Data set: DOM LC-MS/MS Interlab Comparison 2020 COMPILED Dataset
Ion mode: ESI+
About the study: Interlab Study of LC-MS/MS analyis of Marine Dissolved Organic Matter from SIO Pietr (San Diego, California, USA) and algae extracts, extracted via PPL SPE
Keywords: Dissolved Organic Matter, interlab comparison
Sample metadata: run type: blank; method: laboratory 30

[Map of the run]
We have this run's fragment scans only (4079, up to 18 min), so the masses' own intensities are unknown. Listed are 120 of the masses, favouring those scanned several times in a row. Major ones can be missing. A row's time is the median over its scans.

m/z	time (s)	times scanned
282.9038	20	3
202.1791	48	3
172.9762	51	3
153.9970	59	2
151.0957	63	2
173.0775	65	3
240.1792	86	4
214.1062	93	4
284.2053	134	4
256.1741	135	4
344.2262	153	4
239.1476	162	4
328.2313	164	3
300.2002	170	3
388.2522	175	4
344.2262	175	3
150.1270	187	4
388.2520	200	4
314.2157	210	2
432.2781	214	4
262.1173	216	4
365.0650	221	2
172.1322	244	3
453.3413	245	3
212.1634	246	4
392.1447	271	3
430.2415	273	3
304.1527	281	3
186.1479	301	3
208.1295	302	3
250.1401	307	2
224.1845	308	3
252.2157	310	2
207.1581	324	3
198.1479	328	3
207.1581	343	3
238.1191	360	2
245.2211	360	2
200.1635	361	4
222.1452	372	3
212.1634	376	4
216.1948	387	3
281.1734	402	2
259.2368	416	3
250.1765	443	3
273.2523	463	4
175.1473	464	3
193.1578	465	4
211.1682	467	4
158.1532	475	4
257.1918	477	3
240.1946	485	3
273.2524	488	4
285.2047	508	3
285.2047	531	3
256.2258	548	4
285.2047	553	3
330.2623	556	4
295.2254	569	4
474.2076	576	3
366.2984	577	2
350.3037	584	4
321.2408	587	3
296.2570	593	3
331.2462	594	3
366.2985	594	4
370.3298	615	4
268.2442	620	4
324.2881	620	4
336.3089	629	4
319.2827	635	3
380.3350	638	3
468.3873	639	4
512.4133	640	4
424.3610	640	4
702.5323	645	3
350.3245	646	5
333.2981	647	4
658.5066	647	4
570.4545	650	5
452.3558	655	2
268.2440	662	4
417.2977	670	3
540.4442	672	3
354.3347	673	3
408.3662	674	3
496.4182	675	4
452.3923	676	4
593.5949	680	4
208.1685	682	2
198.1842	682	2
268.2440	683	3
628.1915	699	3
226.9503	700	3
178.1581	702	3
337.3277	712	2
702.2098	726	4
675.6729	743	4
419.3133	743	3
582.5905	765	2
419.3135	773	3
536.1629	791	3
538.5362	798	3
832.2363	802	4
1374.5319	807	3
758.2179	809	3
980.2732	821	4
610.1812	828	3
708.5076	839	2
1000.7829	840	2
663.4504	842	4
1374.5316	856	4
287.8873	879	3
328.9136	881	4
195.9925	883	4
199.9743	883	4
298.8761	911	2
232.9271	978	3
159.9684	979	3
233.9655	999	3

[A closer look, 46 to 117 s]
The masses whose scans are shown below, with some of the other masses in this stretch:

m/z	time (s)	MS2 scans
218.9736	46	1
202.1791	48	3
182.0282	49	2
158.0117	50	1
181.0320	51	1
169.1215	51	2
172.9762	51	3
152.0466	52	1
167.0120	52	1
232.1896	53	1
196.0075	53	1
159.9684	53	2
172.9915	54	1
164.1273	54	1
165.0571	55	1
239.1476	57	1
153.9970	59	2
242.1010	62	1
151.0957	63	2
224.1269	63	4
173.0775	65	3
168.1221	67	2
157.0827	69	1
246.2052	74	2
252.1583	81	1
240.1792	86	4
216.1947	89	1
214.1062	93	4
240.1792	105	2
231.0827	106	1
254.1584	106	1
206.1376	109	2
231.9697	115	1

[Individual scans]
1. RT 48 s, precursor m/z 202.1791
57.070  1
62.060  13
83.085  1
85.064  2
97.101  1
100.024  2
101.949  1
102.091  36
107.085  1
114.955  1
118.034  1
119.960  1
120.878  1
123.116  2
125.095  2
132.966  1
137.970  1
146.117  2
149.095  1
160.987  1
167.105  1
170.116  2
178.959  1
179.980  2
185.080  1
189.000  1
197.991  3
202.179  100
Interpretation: C11H23NO2, [M+H]+: 4-Hydroxy-1-(2-hydroxyethyl)-2,2,6,6-tetramethylpiperidine or an isomer (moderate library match). CC1(C)CC(O)CC(C)(C)N1CCO.
Peak formulas, by exact mass: 62.060 C2H8NO+; 83.085 C6H11+; 85.064 C5H9O+; 102.091 C5H12NO+; 123.116 C9H15+; 146.117 C7H16NO2+ loss of C4H8; 202.179 C11H24NO2+ (precursor)

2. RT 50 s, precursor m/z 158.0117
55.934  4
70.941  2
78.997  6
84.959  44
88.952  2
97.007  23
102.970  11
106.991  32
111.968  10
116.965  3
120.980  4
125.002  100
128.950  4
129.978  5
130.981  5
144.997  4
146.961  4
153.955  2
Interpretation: Likely calcium adduct ion: CaC4H8NO3+.

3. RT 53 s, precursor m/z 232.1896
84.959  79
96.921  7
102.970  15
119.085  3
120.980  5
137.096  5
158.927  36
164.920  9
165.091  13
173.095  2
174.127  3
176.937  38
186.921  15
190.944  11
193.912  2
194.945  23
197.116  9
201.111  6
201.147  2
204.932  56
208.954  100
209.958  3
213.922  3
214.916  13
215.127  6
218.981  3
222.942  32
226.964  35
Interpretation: Tentative composition C12H26NO3+. This spectrum alone may not be enough to confirm it. Some main peaks are unassigned, so the spectrum may be mixed.

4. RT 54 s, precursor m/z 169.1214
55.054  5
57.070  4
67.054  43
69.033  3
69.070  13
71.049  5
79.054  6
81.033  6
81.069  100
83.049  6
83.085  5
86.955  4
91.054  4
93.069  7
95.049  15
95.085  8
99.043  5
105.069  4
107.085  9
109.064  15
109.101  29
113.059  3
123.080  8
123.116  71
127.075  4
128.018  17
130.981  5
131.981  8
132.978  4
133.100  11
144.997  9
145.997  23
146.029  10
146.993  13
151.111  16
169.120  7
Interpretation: The ion is C10H17O2+.
Peak formulas, by exact mass: 55.054 C4H7+; 67.054 C5H7+; 69.070 C5H9+; 71.049 C4H7O+ loss of C6H10O; 79.054 C6H7+ loss of C4H10O2; 81.033 C5H5O+ loss of C5H12O; 81.069 C6H9+ loss of C4H8O2; 83.049 C5H7O+ loss of C5H10O; 83.085 C6H11+ loss of C4H6O2; 93.069 C7H9+ loss of C3H8O2; 95.049 C6H7O+ loss of C4H10O; 95.085 C7H11+ loss of C3H6O2; 99.043 C5H7O2+ loss of C5H10; 105.069 C8H9+; 107.085 C8H11+ loss of C2H6O2; 109.064 C7H9O+ loss of C3H8O; 109.101 C8H13+ loss of C2H4O2; 123.080 C8H11O+ loss of C2H6O; 123.116 C9H15+ loss of CH2O2; 133.100 C10H13+ loss of 2 H2O; 151.111 C10H15O+ loss of H2O; 169.120 C10H17O2+ (precursor)

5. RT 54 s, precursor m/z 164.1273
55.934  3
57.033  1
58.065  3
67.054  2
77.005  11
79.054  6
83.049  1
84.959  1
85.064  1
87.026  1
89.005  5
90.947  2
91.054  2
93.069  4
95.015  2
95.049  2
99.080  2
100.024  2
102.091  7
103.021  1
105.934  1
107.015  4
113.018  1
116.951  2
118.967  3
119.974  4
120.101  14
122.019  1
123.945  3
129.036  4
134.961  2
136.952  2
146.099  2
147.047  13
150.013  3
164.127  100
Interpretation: Tentative composition C7H18NO3+.

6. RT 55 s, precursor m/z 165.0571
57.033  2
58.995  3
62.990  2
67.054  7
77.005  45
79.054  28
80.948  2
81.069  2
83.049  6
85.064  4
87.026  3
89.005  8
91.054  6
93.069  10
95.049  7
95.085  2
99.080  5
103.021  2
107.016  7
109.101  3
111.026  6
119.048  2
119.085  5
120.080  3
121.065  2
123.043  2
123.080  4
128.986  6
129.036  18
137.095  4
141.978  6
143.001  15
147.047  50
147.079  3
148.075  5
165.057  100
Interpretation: C6H13O3S+; most likely C6H12O3S as [M+H]+. No structure assigned.
Peak formulas, by exact mass: 58.995 C2H3S+; 62.990 CH3OS+; 67.054 C5H7+; 77.005 C2H5OS+ loss of C4H8O2; 79.054 C6H7+; 81.069 C6H9+; 83.049 C5H7O+; 85.064 C5H9O+ loss of CH4O2S; 87.026 C4H7S+ loss of C2H6O3; 89.005 C3H5OS+ loss of C3H8O2; 95.049 C6H7O+; 99.080 C6H11O+ loss of H2O2S; 103.021 C4H7OS+ loss of C2H6O2; 107.016 C3H7O2S+ loss of C3H6O; 111.026 C6H7S+ loss of 3 H2O; 129.036 C6H9OS+ loss of 2 H2O; 147.047 C6H11O2S+ loss of H2O; 165.057 C6H13O3S+ (precursor)

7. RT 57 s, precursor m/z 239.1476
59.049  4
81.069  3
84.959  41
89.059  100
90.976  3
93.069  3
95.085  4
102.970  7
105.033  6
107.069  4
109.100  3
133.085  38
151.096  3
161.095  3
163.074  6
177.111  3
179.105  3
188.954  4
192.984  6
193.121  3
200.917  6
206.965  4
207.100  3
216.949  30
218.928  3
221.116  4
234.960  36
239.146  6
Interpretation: [M+H]+ of C10H22O6; probably pentaethylene glycol, OCCOCCOCCOCCOCCO or a near isomer. Class: Organooxygen compounds.
Chance of each structure for C10H22O6 [M+H]+: pentaethylene glycol, OCCOCCOCCOCCOCCO: 42%; not listed: 58%
Peak formulas, by exact mass: 59.049 C3H7O+; 89.059 C4H9O2+; 105.033 C7H5O+; 133.085 C6H13O3+; 239.146 C10H23O6+ (precursor)

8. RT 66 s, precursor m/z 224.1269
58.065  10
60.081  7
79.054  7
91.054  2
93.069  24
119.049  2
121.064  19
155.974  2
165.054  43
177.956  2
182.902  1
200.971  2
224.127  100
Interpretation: The ion is C12H18NO3+.
Peak formulas, by exact mass: 58.065 C3H8N+; 60.081 C3H10N+; 79.054 C6H7+; 93.069 C7H9+; 119.049 C8H7O+; 121.064 C8H9O+; 165.054 C9H9O3+ loss of C3H9N; 224.127 C12H18NO3+ (precursor)

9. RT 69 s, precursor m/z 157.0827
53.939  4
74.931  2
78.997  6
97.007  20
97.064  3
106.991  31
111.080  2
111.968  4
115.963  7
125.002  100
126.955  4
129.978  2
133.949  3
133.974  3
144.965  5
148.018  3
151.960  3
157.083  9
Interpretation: Tentative composition C6H14NaO3+. This spectrum alone may not be enough to confirm it. Some main peaks are unassigned, so the spectrum may be mixed.

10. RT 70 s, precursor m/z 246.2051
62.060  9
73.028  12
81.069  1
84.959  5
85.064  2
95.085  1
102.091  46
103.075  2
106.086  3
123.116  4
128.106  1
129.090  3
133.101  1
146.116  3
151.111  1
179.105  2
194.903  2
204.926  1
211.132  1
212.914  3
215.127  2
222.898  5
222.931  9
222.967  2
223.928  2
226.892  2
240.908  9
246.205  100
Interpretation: The ion is C13H28NO3+.
Peak formulas, by exact mass: 62.060 C2H8NO+; 73.028 C3H5O2+; 85.064 C5H9O+; 102.091 C5H12NO+; 103.075 C5H11O2+; 106.086 C4H12NO2+; 123.116 C9H15+; 129.090 C7H13O2+; 146.116 C7H16NO2+; 246.205 C13H28NO3+ (precursor)

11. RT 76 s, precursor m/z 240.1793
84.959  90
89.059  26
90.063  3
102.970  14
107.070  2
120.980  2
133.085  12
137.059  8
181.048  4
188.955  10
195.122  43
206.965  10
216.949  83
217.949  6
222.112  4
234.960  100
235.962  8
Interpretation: C10H26NO5+; most likely C10H22O5 as [M+NH4]+. No structure assigned. Some main peaks are unassigned, so the spectrum may be mixed.

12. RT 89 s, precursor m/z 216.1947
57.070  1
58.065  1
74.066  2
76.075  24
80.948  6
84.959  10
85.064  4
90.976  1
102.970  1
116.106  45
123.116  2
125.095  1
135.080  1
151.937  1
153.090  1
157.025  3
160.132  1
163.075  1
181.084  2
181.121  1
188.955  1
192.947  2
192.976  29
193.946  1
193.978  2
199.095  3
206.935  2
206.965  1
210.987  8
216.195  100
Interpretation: C12H26NO2+; most likely C12H25NO2 as [M+H]+. No structure assigned.
Chance of each structure for C12H25NO2 [M+H]+: 1-(3-hydroxypropyl)-2,2,6,6-tetramethylpiperidin-4-ol, CC1(C)CC(O)CC(C)(C)N1CCCO (in silico): 8%; 1-(2-hydroxypropyl)-2,2,6,6-tetramethylpiperidin-4-ol, CC(O)CN1C(C)(C)CC(O)CC1(C)C: 4%; not listed: 88%
Peak formulas, by exact mass: 76.075 C3H10NO+; 85.064 C5H9O+; 116.106 C6H14NO+; 123.116 C9H15+; 216.195 C12H26NO2+ (precursor)

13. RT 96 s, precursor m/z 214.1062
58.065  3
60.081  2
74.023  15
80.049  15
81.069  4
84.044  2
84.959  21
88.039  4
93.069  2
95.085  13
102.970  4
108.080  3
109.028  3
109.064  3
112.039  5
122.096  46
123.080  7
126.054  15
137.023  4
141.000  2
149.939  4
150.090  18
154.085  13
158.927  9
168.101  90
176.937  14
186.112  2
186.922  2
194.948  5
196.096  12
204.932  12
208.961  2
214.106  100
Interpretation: Putatively kainic acid (C10H15NO4, [M+H]+): C=C(C)C1CNC(C(=O)O)C1CC(=O)O. Class: Carboxylic acids and derivatives.
Peak formulas, by exact mass: 74.023 C2H4NO2+; 80.049 C5H6N+; 81.069 C6H9+; 84.044 C4H6NO+; 88.039 C3H6NO2+; 93.069 C7H9+; 95.085 C7H11+; 108.080 C7H10N+; 109.064 C7H9O+; 112.039 C5H6NO2+; 122.096 C8H12N+ loss of C2H4O4; 123.080 C8H11O+ loss of C2H5NO3; 126.054 C6H8NO2+ loss of C4H8O2; 150.090 C9H12NO+ loss of CH2O2 + H2O; 154.085 C8H12NO2+ (*C1C(C(=C)C)CNC1C(=O)O); 168.101 C9H14NO2+ loss of CH2O2; 186.112 C9H16NO3+ loss of CO; 196.096 C10H14NO3+ loss of H2O; 214.106 C10H16NO4+ (precursor)

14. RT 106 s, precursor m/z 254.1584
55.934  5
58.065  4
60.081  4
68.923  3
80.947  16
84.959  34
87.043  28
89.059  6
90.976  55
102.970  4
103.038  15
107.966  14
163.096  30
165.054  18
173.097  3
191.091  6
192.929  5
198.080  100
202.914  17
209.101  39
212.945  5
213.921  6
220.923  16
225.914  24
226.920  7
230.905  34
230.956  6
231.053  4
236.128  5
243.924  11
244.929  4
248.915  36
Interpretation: Tentative composition C10H24NO6+. This spectrum alone may not be enough to confirm it. Some main peaks are unassigned, so the spectrum may be mixed.

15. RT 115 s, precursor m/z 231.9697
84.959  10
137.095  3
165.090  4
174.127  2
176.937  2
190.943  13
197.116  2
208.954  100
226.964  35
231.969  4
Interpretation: Likely inorganic or metal-containing ion.

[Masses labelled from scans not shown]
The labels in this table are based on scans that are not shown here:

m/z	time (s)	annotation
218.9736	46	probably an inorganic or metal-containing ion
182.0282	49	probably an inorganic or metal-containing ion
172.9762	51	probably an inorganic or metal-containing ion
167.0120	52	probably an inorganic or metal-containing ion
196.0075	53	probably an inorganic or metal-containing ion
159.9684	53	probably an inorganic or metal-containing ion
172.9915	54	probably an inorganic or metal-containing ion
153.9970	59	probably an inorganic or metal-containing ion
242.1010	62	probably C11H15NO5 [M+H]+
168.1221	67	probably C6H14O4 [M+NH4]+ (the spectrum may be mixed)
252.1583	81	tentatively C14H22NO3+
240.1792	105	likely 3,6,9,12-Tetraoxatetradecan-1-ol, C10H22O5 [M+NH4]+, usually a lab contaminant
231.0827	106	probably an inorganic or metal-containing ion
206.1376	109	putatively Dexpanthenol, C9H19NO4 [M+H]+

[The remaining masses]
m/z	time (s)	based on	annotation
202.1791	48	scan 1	tentatively 4-Hydroxy-1-(2-hydroxyethyl)-2,2,6,6-tetramethylpiperidine or an isomer, C11H23NO2 [M+H]+, usually a lab contaminant
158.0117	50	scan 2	probably a calcium adduct ion
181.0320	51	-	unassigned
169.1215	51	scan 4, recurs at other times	C10H17O2+ (perhaps background, or a peak's tail)
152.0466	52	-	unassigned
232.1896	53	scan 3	tentatively C12H26NO3+ (the spectrum may be mixed)
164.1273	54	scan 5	tentatively C7H18NO3+
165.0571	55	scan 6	probably C6H12O3S [M+H]+
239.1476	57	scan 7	likely pentaethylene glycol or an isomer, C10H22O6 [M+H]+, usually a lab contaminant
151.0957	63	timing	probably [M+H]+ of the molecule that gives 168.1221 (C6H14O4)
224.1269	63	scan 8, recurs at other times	C12H18NO3+ (perhaps background, or a peak's tail)
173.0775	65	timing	probably [M+Na]+ of the molecule that gives 168.1221 (C6H14O4)
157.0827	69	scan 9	tentatively C6H14NaO3+ (the spectrum may be mixed)
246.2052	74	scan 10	C13H28NO3+
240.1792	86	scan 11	probably C10H22O5 [M+NH4]+ (the spectrum may be mixed)
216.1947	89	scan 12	probably C12H25NO2 [M+H]+
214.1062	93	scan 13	putatively kainic acid, C10H15NO4 [M+H]+
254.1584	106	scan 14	tentatively C10H24NO6+ (the spectrum may be mixed)
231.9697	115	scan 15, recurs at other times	probably an inorganic or metal-containing ion (perhaps background, or a peak's tail)

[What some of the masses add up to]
- At 67 s, 3 masses probably come from one molecule, C6H14O4: 168.1221 [M+NH4]+, 151.0957 [M+H]+ and 173.0775 [M+Na]+.